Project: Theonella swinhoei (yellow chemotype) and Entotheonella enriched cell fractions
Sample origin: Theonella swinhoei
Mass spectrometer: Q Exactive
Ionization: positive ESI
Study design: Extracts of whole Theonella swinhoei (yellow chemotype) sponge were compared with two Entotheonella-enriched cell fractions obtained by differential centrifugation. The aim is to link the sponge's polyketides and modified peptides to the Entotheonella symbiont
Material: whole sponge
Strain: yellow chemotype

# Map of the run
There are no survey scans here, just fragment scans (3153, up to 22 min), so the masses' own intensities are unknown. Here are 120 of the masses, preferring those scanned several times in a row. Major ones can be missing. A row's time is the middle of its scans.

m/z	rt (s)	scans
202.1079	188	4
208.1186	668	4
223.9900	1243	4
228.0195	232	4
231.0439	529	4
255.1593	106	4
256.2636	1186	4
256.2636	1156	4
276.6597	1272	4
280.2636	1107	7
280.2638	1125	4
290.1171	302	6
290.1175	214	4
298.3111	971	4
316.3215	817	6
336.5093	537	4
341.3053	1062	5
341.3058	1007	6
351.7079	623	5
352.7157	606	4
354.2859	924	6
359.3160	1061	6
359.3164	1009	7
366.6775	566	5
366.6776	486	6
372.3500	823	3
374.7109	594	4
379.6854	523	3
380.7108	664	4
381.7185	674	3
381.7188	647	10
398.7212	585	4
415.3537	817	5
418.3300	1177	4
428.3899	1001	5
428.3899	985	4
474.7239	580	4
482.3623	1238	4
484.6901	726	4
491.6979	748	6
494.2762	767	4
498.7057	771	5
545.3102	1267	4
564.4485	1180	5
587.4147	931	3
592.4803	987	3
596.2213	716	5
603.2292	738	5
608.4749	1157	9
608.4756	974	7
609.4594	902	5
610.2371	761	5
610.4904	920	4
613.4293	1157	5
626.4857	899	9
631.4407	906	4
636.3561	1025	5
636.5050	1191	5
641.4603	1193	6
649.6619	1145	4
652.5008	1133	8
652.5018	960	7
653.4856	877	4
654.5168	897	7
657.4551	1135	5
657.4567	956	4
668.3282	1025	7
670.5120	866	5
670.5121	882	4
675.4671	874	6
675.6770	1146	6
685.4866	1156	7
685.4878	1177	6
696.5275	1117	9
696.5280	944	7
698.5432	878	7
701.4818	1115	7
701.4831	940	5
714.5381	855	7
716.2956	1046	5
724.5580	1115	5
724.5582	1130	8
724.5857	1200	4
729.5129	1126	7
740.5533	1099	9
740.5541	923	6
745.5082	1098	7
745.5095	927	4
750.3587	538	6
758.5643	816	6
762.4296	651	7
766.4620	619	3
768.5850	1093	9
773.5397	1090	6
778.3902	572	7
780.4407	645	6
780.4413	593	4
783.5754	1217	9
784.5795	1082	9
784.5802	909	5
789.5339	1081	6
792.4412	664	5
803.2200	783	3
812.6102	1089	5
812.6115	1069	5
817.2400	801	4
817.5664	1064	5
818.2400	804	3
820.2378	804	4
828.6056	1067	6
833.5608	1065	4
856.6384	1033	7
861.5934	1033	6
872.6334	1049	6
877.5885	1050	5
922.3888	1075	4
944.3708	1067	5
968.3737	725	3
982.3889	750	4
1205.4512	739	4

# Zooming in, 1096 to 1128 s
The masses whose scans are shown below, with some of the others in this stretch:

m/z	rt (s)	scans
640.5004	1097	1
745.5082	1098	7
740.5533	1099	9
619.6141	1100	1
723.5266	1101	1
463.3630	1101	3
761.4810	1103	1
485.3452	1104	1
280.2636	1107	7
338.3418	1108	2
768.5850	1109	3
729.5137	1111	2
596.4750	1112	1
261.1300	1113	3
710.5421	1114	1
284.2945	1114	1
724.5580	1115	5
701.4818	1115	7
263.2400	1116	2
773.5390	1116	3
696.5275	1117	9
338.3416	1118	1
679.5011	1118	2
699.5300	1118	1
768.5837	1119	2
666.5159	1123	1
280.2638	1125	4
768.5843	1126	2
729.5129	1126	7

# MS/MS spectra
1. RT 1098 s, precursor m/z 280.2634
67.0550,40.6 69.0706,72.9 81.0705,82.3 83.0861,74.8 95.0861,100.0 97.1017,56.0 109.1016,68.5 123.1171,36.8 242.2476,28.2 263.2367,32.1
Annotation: Tentatively the lipid FA 18:2 amide (C18H33NO, [M+H]+). Confidence 0.55.
Peaks: 67.0550 C5H7+ | 69.0706 C5H9+ | 81.0705 C6H9+ (loss of C12H25NO) | 83.0861 C6H11+ (loss of C12H23NO) | 95.0861 C7H11+ (loss of C11H23NO) | 97.1017 C7H13+ (loss of C11H21NO) | 109.1016 C8H13+ (loss of C10H21NO) | 123.1171 C9H15+ (loss of C9H19NO)

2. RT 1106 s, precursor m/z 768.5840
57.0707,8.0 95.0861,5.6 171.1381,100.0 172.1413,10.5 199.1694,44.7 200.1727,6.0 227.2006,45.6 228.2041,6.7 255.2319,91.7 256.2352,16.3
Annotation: C40H82NO12+; most likely C40H78O12 as [M+NH4]+. No structure assigned. Confidence 0.98. Class: Glycerolipids.
Candidates for C40H78O12 [M+NH4]+, with the chance of each: CCCCCCCCCCCC(=O)OCCOCCOCCOCCOCCOCCOCCOCCOCCOC(=O)CCCCCCCCC 44% | CCCCCCCCCCCCCC(=O)OCCOCCOCCOCCOCCOCCOCCOCCOCCOC(=O)CCCCCCC (in silico) 8% | not listed 48%
Peaks: 57.0707 C4H9+ | 95.0861 C7H11+ | 171.1381 C10H19O2+ | 199.1694 C12H23O2+ | 227.2006 C14H27O2+ | 255.2319 C16H31O2+

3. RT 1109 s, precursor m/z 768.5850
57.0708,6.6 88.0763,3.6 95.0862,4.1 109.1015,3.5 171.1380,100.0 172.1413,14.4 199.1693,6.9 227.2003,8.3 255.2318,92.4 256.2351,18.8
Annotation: C40H82NO12+; most likely C40H78O12 as [M+NH4]+. No structure assigned. Confidence 0.96.
Candidates for C40H78O12 [M+NH4]+, with the chance of each: CCCCCCCCCCCCCC(=O)OCCOCCOCCOCCOCCOCCOCCOCCOCCOC(=O)CCCCCCC (in silico) 22% | not listed 78%
Peaks: 57.0708 C4H9+ | 95.0862 C7H11+ | 171.1380 C10H19O2+ | 199.1693 C12H23O2+ | 255.2318 C16H31O2+

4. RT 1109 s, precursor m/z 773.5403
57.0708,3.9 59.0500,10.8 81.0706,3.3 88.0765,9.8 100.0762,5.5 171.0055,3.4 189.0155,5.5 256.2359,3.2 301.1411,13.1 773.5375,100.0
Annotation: [M+Na]+ of C40H78O12; a weak lead is CCCCCCCCCCCC(=O)OCCOCCOCCOCCOCCOCCOCCOCCOCCOC(=O)CCCCCCCCC or something close to it. Confidence 0.52. Class: Glycerolipids. Another ion of the same compound would help confirm this.
Peaks: 57.0708 C4H9+ | 59.0500 C3H7O+ | 81.0706 C6H9+ | 773.5375 C40H78NaO12+ precursor

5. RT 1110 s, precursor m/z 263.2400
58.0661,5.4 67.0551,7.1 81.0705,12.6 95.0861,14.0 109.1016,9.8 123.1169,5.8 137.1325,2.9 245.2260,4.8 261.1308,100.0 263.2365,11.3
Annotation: Unassigned.

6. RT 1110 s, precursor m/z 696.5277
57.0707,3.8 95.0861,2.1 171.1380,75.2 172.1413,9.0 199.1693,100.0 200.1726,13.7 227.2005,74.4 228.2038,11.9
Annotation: [M+NH4]+ of C36H70O11; a weak lead is CCCCCCCCCCCC(=O)OCCOCCOCCOCCOCCOCCOCCOCCOC(=O)CCCCCCC or something close to it. This scan alone may not settle the call. Confidence 0.54.
Peaks: 171.1380 C10H19O2+ | 199.1693 C12H23O2+ | 227.2005 C14H27O2+

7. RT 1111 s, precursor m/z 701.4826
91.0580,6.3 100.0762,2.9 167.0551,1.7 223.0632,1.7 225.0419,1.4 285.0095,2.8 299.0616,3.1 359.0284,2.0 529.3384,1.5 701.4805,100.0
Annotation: Appears at about the same time as scan 6, and together they fit one molecule, C36H70O11, as [M+NH4]+ there and [M+Na]+ here. That would make the ion C36H70NaO11+.

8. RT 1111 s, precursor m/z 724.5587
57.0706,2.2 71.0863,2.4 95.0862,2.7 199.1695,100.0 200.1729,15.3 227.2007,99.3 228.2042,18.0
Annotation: [M+NH4]+ of C38H74O11; probably CCCCCCCCCCCC(=O)OCCOCCOCCOCCOCCOCCOCCOCCOC(=O)CCCCCCCCC or a near isomer. Confidence 0.72. Class: Glycerolipids.
Peaks: 199.1695 C12H23O2+ | 227.2007 C14H27O2+

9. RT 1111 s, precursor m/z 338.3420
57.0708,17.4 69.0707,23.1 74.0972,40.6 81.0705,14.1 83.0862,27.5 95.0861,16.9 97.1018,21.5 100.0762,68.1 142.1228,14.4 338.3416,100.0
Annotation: C22H44NO+; most likely C22H43NO as [M+H]+. No structure assigned. Confidence 0.83. Class: Fatty Acyls.
Peaks: 57.0708 C4H9+ | 69.0707 C5H9+ | 74.0972 C4H12N+ | 81.0705 C6H9+ | 83.0862 C6H11+ | 95.0861 C7H11+ | 97.1018 C7H13+ | 100.0762 C5H10NO+ | 142.1228 C8H16NO+ (loss of C14H28) | 338.3416 C22H44NO+ precursor

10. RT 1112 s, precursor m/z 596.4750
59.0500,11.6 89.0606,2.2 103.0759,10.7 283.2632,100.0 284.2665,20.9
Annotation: [M+NH4]+ of C31H62O9; a weak lead is CCCCCCCCCCCCCCCC(=O)OCCOCCOCCOCCOCCOCCOCCOC or something close to it. Confidence 0.57.
Peaks: 59.0500 C3H7O+ | 103.0759 C5H11O2+ | 283.2632 C18H35O2+

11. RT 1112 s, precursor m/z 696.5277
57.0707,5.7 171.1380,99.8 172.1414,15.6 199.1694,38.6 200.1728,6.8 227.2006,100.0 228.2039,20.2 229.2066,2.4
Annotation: [M+NH4]+ of C36H70O11; a weak lead is CCCCCCCCCCCC(=O)OCCOCCOCCOCCOCCOCCOCCOCCOC(=O)CCCCCCC or something close to it. Confidence 0.59. Class: Fatty Acyls.
Peaks: 57.0707 C4H9+ | 171.1380 C10H19O2+ | 199.1694 C12H23O2+ | 227.2006 C14H27O2+

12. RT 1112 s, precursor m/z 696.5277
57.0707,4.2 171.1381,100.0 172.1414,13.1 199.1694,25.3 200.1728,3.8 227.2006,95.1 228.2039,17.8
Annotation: [M+NH4]+ of C36H70O11; a weak lead is CCCCCCCCCCCC(=O)OCCOCCOCCOCCOCCOCCOCCOCCOC(=O)CCCCCCC or something close to it. Confidence 0.59. Class: Fatty Acyls.
Peaks: 57.0707 C4H9+ | 171.1381 C10H19O2+ | 199.1694 C12H23O2+ | 227.2006 C14H27O2+

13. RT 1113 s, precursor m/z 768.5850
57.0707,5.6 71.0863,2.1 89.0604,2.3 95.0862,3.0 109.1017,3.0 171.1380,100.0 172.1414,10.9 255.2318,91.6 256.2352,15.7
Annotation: C40H82NO12+; most likely C40H78O12 as [M+NH4]+. No structure assigned. Confidence 0.96.
Candidates for C40H78O12 [M+NH4]+, with the chance of each: CCCCCCCCCCCCCC(=O)OCCOCCOCCOCCOCCOCCOCCOCCOCCOC(=O)CCCCCCC (in silico) 22% | not listed 78%
Peaks: 57.0707 C4H9+ | 171.1380 C10H19O2+ | 255.2318 C16H31O2+

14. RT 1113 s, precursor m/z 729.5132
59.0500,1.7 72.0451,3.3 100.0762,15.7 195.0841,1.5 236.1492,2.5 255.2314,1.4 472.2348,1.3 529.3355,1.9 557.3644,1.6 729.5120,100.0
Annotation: Comes out with scan 8, and together they fit one molecule, C38H74O11, as [M+NH4]+ there and [M+Na]+ here. So this ion is probably C38H74NaO11+.

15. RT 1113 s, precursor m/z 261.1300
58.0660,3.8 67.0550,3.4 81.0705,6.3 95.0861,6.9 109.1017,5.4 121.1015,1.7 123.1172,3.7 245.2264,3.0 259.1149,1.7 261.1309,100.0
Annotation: Fragments with one fitting formula: 123.1172 C9H15+, 121.1015 C9H13+, 109.1017 C8H13+, 95.0861 C7H11+, 81.0705 C6H9+, 67.0550 C5H7+, 58.0660 C3H8N+.

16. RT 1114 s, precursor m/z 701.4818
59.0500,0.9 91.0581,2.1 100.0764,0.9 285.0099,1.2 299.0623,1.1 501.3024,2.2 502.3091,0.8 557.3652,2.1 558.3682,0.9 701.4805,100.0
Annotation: Elutes with scan 6, and the two masses fit one molecule, C36H70O11, as [M+NH4]+ there and [M+Na]+ here. The ion is then C36H70NaO11+.

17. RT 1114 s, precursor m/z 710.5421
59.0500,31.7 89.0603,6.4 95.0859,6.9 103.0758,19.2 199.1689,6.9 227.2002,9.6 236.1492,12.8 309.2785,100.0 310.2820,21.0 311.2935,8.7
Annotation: Fragments with one fitting formula: 103.0758 C5H11O2+, 95.0859 C7H11+, 89.0603 C4H9O2+, 59.0500 C3H7O+.

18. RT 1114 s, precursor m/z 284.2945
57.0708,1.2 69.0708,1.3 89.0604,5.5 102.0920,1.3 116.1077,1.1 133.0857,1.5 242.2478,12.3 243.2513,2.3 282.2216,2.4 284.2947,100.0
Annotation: Ion formula probably C18H38NO+. Confidence 0.85.
Candidates for C18H37NO [M+H]+, with the chance of each: N-propan-2-ylpentadecanamide, CCCCCCCCCCCCCCC(=O)NC(C)C 14% | N-propylpentadecanamide, CCCCCCCCCCCCCCC(=O)NCCC 6% | not listed 80%
Peaks: 57.0708 C4H9+ | 69.0708 C5H9+ | 102.0920 C5H12NO+ (loss of C13H26) | 116.1077 C6H14NO+ (loss of C12H24) | 242.2478 C15H32NO+ (loss of C3H6) | 284.2947 C18H38NO+ precursor

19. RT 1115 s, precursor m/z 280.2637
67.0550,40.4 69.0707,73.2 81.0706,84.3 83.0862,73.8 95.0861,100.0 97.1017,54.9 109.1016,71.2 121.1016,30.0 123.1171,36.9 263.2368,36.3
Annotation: Tentatively the lipid FA 18:2 amide (C18H33NO, [M+H]+). Confidence 0.55.
Peaks: 67.0550 C5H7+ | 69.0707 C5H9+ | 81.0706 C6H9+ (loss of C12H25NO) | 83.0862 C6H11+ (loss of C12H23NO) | 95.0861 C7H11+ (loss of C11H23NO) | 97.1017 C7H13+ (loss of C11H21NO) | 109.1016 C8H13+ (loss of C10H21NO) | 121.1016 C9H13+ (loss of C9H21NO) | 123.1171 C9H15+ (loss of C9H19NO) | 263.2368 C18H31O+ (loss of NH3)

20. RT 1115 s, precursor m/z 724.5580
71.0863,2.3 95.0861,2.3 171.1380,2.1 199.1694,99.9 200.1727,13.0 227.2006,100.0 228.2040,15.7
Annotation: [M+NH4]+ of C38H74O11; probably CCCCCCCCCCCC(=O)OCCOCCOCCOCCOCCOCCOCCOCCOC(=O)CCCCCCCCC or a near isomer. Confidence 0.72.
Peaks: 199.1694 C12H23O2+ | 227.2006 C14H27O2+

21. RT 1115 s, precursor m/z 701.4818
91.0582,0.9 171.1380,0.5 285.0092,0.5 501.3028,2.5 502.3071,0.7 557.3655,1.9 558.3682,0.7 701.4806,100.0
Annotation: Comes out with scan 6, and together they fit one molecule, C36H70O11, as [M+NH4]+ there and [M+Na]+ here. So this ion is probably C36H70NaO11+.

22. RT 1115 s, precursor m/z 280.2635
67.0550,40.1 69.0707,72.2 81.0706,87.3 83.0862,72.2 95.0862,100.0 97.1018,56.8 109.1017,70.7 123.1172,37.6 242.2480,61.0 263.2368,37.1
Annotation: Tentatively the lipid FA 18:2 amide (C18H33NO, [M+H]+). Confidence 0.55.
Peaks: 67.0550 C5H7+ | 69.0707 C5H9+ | 81.0706 C6H9+ (loss of C12H25NO) | 83.0862 C6H11+ (loss of C12H23NO) | 95.0862 C7H11+ (loss of C11H23NO) | 97.1018 C7H13+ (loss of C11H21NO) | 109.1017 C8H13+ (loss of C10H21NO) | 123.1172 C9H15+ (loss of C9H19NO) | 242.2480 C15H32NO+ (loss of C3H2) | 263.2368 C18H31O+ (loss of NH3)

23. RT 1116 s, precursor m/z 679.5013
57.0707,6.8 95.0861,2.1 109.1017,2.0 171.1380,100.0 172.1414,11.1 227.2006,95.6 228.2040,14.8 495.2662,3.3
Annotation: Comes out with scan 6, and the two masses fit one molecule, C36H70O11, as [M+NH4]+ there and [M+H]+ here. [M+H]+ of C36H70O11; probably CCCCCCCCCCCC(=O)OCCOCCOCCOCCOCCOCCOCCOCCOC(=O)CCCCCCC or a near isomer. Confidence 0.73.
Peaks: 57.0707 C4H9+ | 171.1380 C10H19O2+ | 227.2006 C14H27O2+

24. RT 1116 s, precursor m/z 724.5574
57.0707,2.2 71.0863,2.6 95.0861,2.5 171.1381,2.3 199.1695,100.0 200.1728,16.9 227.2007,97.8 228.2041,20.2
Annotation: [M+NH4]+ of C38H74O11; probably CCCCCCCCCCCC(=O)OCCOCCOCCOCCOCCOCCOCCOCCOC(=O)CCCCCCCCC or a near isomer. Confidence 0.72. Class: Glycerolipids.
Peaks: 199.1695 C12H23O2+ | 227.2007 C14H27O2+

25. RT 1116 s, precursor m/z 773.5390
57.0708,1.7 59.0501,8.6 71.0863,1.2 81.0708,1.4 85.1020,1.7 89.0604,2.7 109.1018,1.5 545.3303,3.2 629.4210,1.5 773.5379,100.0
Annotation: C40H78NaO12+; most likely C40H78O12 as [M+Na]+. No structure assigned. Another ion of the same compound would help confirm this. Confidence 0.89.
Peaks: 57.0708 C4H9+ | 59.0501 C3H7O+ | 71.0863 C5H11+ | 81.0708 C6H9+ | 85.1020 C6H13+ | 89.0604 C4H9O2+ | 109.1018 C8H13+ | 545.3303 C26H50NaO10+ | 773.5379 C40H78NaO12+ precursor

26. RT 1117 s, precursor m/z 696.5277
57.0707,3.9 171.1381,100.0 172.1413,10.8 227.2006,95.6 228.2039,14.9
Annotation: Comes out with scan 23, and together they fit one molecule, C36H70O11, as [M+H]+ there and [M+NH4]+ here. [M+NH4]+ of C36H70O11; a weak lead is CCCCCCCCCCCC(=O)OCCOCCOCCOCCOCCOCCOCCOCCOC(=O)CCCCCCC or something close to it. Confidence 0.58. Class: Fatty Acyls.
Peaks: 171.1381 C10H19O2+ | 227.2006 C14H27O2+

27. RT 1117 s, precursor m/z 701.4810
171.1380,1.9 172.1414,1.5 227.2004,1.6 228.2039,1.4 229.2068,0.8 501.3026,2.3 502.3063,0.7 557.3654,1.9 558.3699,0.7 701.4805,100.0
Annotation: Comes out with scan 23, and together they fit one molecule, C36H70O11, as [M+H]+ there and [M+Na]+ here. Without that clue: Reads as siloxane background ion. This scan alone may not settle the call. Confidence 0.93.

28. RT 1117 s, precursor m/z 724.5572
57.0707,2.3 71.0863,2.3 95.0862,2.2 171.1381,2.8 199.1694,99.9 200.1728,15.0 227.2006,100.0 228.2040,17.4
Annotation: [M+NH4]+ of C38H74O11; probably CCCCCCCCCCCC(=O)OCCOCCOCCOCCOCCOCCOCCOCCOC(=O)CCCCCCCCC or a near isomer. Confidence 0.72. Class: Glycerolipids.
Peaks: 199.1694 C12H23O2+ | 227.2006 C14H27O2+

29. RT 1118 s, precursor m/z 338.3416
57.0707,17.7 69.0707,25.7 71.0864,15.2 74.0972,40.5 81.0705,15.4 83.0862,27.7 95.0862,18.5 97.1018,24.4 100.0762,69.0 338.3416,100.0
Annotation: C22H44NO+; most likely C22H43NO as [M+H]+. No structure assigned. Confidence 0.80.
Peaks: 57.0707 C4H9+ | 69.0707 C5H9+ | 71.0864 C5H11+ | 74.0972 C4H12N+ | 81.0705 C6H9+ | 83.0862 C6H11+ | 95.0862 C7H11+ | 97.1018 C7H13+ | 100.0762 C5H10NO+ | 338.3416 C22H44NO+ precursor

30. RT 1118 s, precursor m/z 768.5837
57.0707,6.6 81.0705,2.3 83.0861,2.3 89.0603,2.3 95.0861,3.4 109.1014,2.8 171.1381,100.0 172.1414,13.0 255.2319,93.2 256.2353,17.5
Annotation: Elutes with scan 4, and together they fit one molecule, C40H78O12, as [M+Na]+ there and [M+NH4]+ here. That would make the ion C40H82NO12+.
Candidates for C40H78O12 [M+NH4]+, with the chance of each: CCCCCCCCCCCCCC(=O)OCCOCCOCCOCCOCCOCCOCCOCCOCCOC(=O)CCCCCCC (in silico) 22% | not listed 78%
Peaks: 57.0707 C4H9+ | 171.1381 C10H19O2+ | 255.2319 C16H31O2+

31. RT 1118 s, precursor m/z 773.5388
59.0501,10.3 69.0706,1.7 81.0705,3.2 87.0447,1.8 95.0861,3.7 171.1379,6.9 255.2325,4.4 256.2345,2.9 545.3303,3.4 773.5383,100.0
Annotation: C40H78NaO12+; most likely C40H78O12 as [M+Na]+. No structure assigned. Another ion of the same compound would help confirm this. Confidence 0.90.
Peaks: 59.0501 C3H7O+ | 69.0706 C5H9+ | 81.0705 C6H9+ | 87.0447 C4H7O2+ | 95.0861 C7H11+ | 171.1379 C10H19O2+ | 255.2325 C16H31O2+ | 545.3303 C26H50NaO10+ | 773.5383 C40H78NaO12+ precursor

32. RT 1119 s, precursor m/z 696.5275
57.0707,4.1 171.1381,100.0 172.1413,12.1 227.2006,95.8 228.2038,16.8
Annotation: Comes out with scan 23, and together they fit one molecule, C36H70O11, as [M+H]+ there and [M+NH4]+ here. [M+NH4]+ of C36H70O11; a weak lead is CCCCCCCCCCCC(=O)OCCOCCOCCOCCOCCOCCOCCOCCOC(=O)CCCCCCC or something close to it. Confidence 0.58. Class: Fatty Acyls.
Peaks: 57.0707 C4H9+ | 171.1381 C10H19O2+ | 227.2006 C14H27O2+

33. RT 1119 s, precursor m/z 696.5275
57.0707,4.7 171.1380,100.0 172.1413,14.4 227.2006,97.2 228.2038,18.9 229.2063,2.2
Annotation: Comes out with scan 23, and the two masses fit one molecule, C36H70O11, as [M+H]+ there and [M+NH4]+ here. [M+NH4]+ of C36H70O11; a weak lead is CCCCCCCCCCCC(=O)OCCOCCOCCOCCOCCOCCOCCOCCOC(=O)CCCCCCC or something close to it. Confidence 0.58. Class: Fatty Acyls.
Peaks: 57.0707 C4H9+ | 171.1380 C10H19O2+ | 227.2006 C14H27O2+

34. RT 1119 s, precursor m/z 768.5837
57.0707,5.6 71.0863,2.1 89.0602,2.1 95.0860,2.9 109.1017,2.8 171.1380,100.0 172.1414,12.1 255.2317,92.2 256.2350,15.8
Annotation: Comes out with scan 4, and the two masses fit one molecule, C40H78O12, as [M+Na]+ there and [M+NH4]+ here. The ion is then C40H82NO12+.
Candidates for C40H78O12 [M+NH4]+, with the chance of each: CCCCCCCCCCCCCC(=O)OCCOCCOCCOCCOCCOCCOCCOCCOCCOC(=O)CCCCCCC (in silico) 22% | not listed 78%
Peaks: 57.0707 C4H9+ | 171.1380 C10H19O2+ | 255.2317 C16H31O2+

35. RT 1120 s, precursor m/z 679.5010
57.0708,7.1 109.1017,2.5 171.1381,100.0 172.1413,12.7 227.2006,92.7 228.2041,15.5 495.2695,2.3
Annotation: Comes out with scan 6, and the two masses fit one molecule, C36H70O11, as [M+NH4]+ there and [M+H]+ here. [M+H]+ of C36H70O11; probably CCCCCCCCCCCC(=O)OCCOCCOCCOCCOCCOCCOCCOCCOC(=O)CCCCCCC or a near isomer. Confidence 0.73.
Peaks: 57.0708 C4H9+ | 171.1381 C10H19O2+ | 227.2006 C14H27O2+

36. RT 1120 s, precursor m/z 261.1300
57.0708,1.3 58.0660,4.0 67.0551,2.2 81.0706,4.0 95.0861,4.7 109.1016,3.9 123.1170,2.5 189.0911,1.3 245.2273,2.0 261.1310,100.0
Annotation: Fragments with one fitting formula: 123.1170 C9H15+, 109.1016 C8H13+, 95.0861 C7H11+, 81.0706 C6H9+, 67.0551 C5H7+, 57.0708 C4H9+.

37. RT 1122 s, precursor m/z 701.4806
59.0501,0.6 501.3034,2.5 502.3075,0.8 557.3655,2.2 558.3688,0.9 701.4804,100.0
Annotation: Appears at about the same time as scan 23, and together they fit one molecule, C36H70O11, as [M+H]+ there and [M+Na]+ here. So this ion is probably C36H70NaO11+.

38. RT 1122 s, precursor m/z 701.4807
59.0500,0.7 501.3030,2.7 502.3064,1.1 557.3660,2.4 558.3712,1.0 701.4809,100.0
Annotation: Comes out with scan 23, and together they fit one molecule, C36H70O11, as [M+H]+ there and [M+Na]+ here. [M+Na]+ of C36H70O11; a weak lead is CCCCCCCCCCCC(=O)OCCOCCOCCOCCOCCOCCOCCOCCOC(=O)CCCCCCC or something close to it. Another ion of the same compound would help confirm this. Confidence 0.53.
Peaks: 59.0500 C3H7O+ | 501.3030 C24H46NaO9+ | 557.3660 C28H54NaO9+ (loss of C8H16O2) | 701.4809 C36H70NaO11+ precursor

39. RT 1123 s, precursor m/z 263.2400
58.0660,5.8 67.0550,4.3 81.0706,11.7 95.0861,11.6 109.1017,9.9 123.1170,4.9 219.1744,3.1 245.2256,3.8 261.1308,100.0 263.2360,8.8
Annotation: Fragments with one fitting formula: 58.0660 C3H8N+.

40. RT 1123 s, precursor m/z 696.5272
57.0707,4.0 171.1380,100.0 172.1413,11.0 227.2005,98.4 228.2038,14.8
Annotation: Comes out with scan 23, and together they fit one molecule, C36H70O11, as [M+H]+ there and [M+NH4]+ here. [M+NH4]+ of C36H70O11; a weak lead is CCCCCCCCCCCC(=O)OCCOCCOCCOCCOCCOCCOCCOCCOC(=O)CCCCCCC or something close to it. Confidence 0.58.
Peaks: 57.0707 C4H9+ | 171.1380 C10H19O2+ | 227.2005 C14H27O2+

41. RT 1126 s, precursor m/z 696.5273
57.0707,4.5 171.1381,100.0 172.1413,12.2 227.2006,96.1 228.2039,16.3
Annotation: Comes out with scan 23, and the two masses fit one molecule, C36H70O11, as [M+H]+ there and [M+NH4]+ here. [M+NH4]+ of C36H70O11; a weak lead is CCCCCCCCCCCC(=O)OCCOCCOCCOCCOCCOCCOCCOCCOC(=O)CCCCCCC or something close to it. Confidence 0.58. Class: Fatty Acyls.
Peaks: 57.0707 C4H9+ | 171.1381 C10H19O2+ | 227.2006 C14H27O2+

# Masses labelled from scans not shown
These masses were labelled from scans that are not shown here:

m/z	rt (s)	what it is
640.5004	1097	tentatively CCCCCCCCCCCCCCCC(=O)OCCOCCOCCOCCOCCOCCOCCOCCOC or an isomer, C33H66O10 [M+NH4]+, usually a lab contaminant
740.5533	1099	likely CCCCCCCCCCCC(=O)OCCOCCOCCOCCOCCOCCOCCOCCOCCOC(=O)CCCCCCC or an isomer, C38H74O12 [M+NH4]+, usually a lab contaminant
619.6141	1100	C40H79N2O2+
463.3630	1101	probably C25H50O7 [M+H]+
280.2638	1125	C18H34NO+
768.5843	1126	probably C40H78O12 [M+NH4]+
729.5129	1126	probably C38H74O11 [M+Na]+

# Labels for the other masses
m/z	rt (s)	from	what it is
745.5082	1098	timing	probably [M+Na]+ of the molecule that gives 740.5533 (C38H74O12), usually a lab contaminant
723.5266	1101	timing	probably [M+H]+ of the molecule that gives 740.5533 (C38H74O12), usually a lab contaminant
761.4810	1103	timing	probably [M+K]+ of the molecule that gives 740.5533 (C38H74O12), usually a lab contaminant
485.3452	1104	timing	probably [M+Na]+ of the molecule that gives 463.3630 (C25H50O7)
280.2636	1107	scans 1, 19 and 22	tentatively FA 18:2 amide, C18H33NO [M+H]+
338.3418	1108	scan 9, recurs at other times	probably C22H43NO [M+H]+ (perhaps background, or a peak's tail)
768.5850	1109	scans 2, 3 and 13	probably C40H78O12 [M+NH4]+
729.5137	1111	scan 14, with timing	probably [M+Na]+ of the molecule that gives 724.5580 (C38H74O11), usually a lab contaminant
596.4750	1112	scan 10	tentatively CCCCCCCCCCCCCCCC(=O)OCCOCCOCCOCCOCCOCCOCCOC or an isomer, C31H62O9 [M+NH4]+, usually a lab contaminant
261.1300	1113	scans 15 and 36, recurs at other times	unlabelled (perhaps background, or a peak's tail)
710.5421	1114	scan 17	unlabelled
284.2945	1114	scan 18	tentatively C18H38NO+
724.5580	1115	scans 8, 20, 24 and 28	likely CCCCCCCCCCCC(=O)OCCOCCOCCOCCOCCOCCOCCOCCOC(=O)CCCCCCCCC or an isomer, C38H74O11 [M+NH4]+, usually a lab contaminant
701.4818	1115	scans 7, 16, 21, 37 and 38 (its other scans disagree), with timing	probably [M+Na]+ of the molecule that gives 679.5011 (C36H70O11), usually a lab contaminant
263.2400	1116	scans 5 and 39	unlabelled
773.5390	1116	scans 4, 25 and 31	tentatively CCCCCCCCCCCC(=O)OCCOCCOCCOCCOCCOCCOCCOCCOCCOC(=O)CCCCCCCCC or an isomer, C40H78O12 [M+Na]+, usually a lab contaminant
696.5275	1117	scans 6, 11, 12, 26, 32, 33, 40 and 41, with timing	probably [M+NH4]+ of the molecule that gives 679.5011 (C36H70O11), usually a lab contaminant
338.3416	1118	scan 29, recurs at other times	probably C22H43NO [M+H]+ (perhaps background, or a peak's tail)
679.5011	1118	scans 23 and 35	likely CCCCCCCCCCCC(=O)OCCOCCOCCOCCOCCOCCOCCOCCOC(=O)CCCCCCC or an isomer, C36H70O11 [M+H]+, usually a lab contaminant
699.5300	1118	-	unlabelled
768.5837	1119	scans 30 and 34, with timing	probably [M+NH4]+ of the molecule that gives 773.5390 (C40H78O12), usually a lab contaminant
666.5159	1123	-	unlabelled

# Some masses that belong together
- At 1099 s, 4 masses probably come from one molecule, likely CCCCCCCCCCCC(=O)OCCOCCOCCOCCOCCOCCOCCOCCOCCOC(=O)CCCCCCC or an isomer (C38H74O12), usually a lab contaminant: 740.5533 [M+NH4]+, 723.5266 [M+H]+, 745.5082 [M+Na]+ and 761.4810 [M+K]+.
- At 1101 s, 2 masses probably come from one molecule, C25H50O7: 463.3630 [M+H]+ and 485.3452 [M+Na]+.
- At 1115 s, 2 masses probably come from one molecule, likely CCCCCCCCCCCC(=O)OCCOCCOCCOCCOCCOCCOCCOCCOC(=O)CCCCCCCCC or an isomer (C38H74O11), usually a lab contaminant: 724.5580 [M+NH4]+ and 729.5137 [M+Na]+.
- At 1116 s, 2 masses probably come from one molecule, tentatively CCCCCCCCCCCC(=O)OCCOCCOCCOCCOCCOCCOCCOCCOCCOC(=O)CCCCCCCCC or an isomer (C40H78O12), usually a lab contaminant: 773.5390 [M+Na]+ and 768.5837 [M+NH4]+.
- At 1118 s, 3 masses probably come from one molecule, likely CCCCCCCCCCCC(=O)OCCOCCOCCOCCOCCOCCOCCOCCOC(=O)CCCCCCC or an isomer (C36H70O11), usually a lab contaminant: 679.5011 [M+H]+, 701.4818 [M+Na]+ and 696.5275 [M+NH4]+.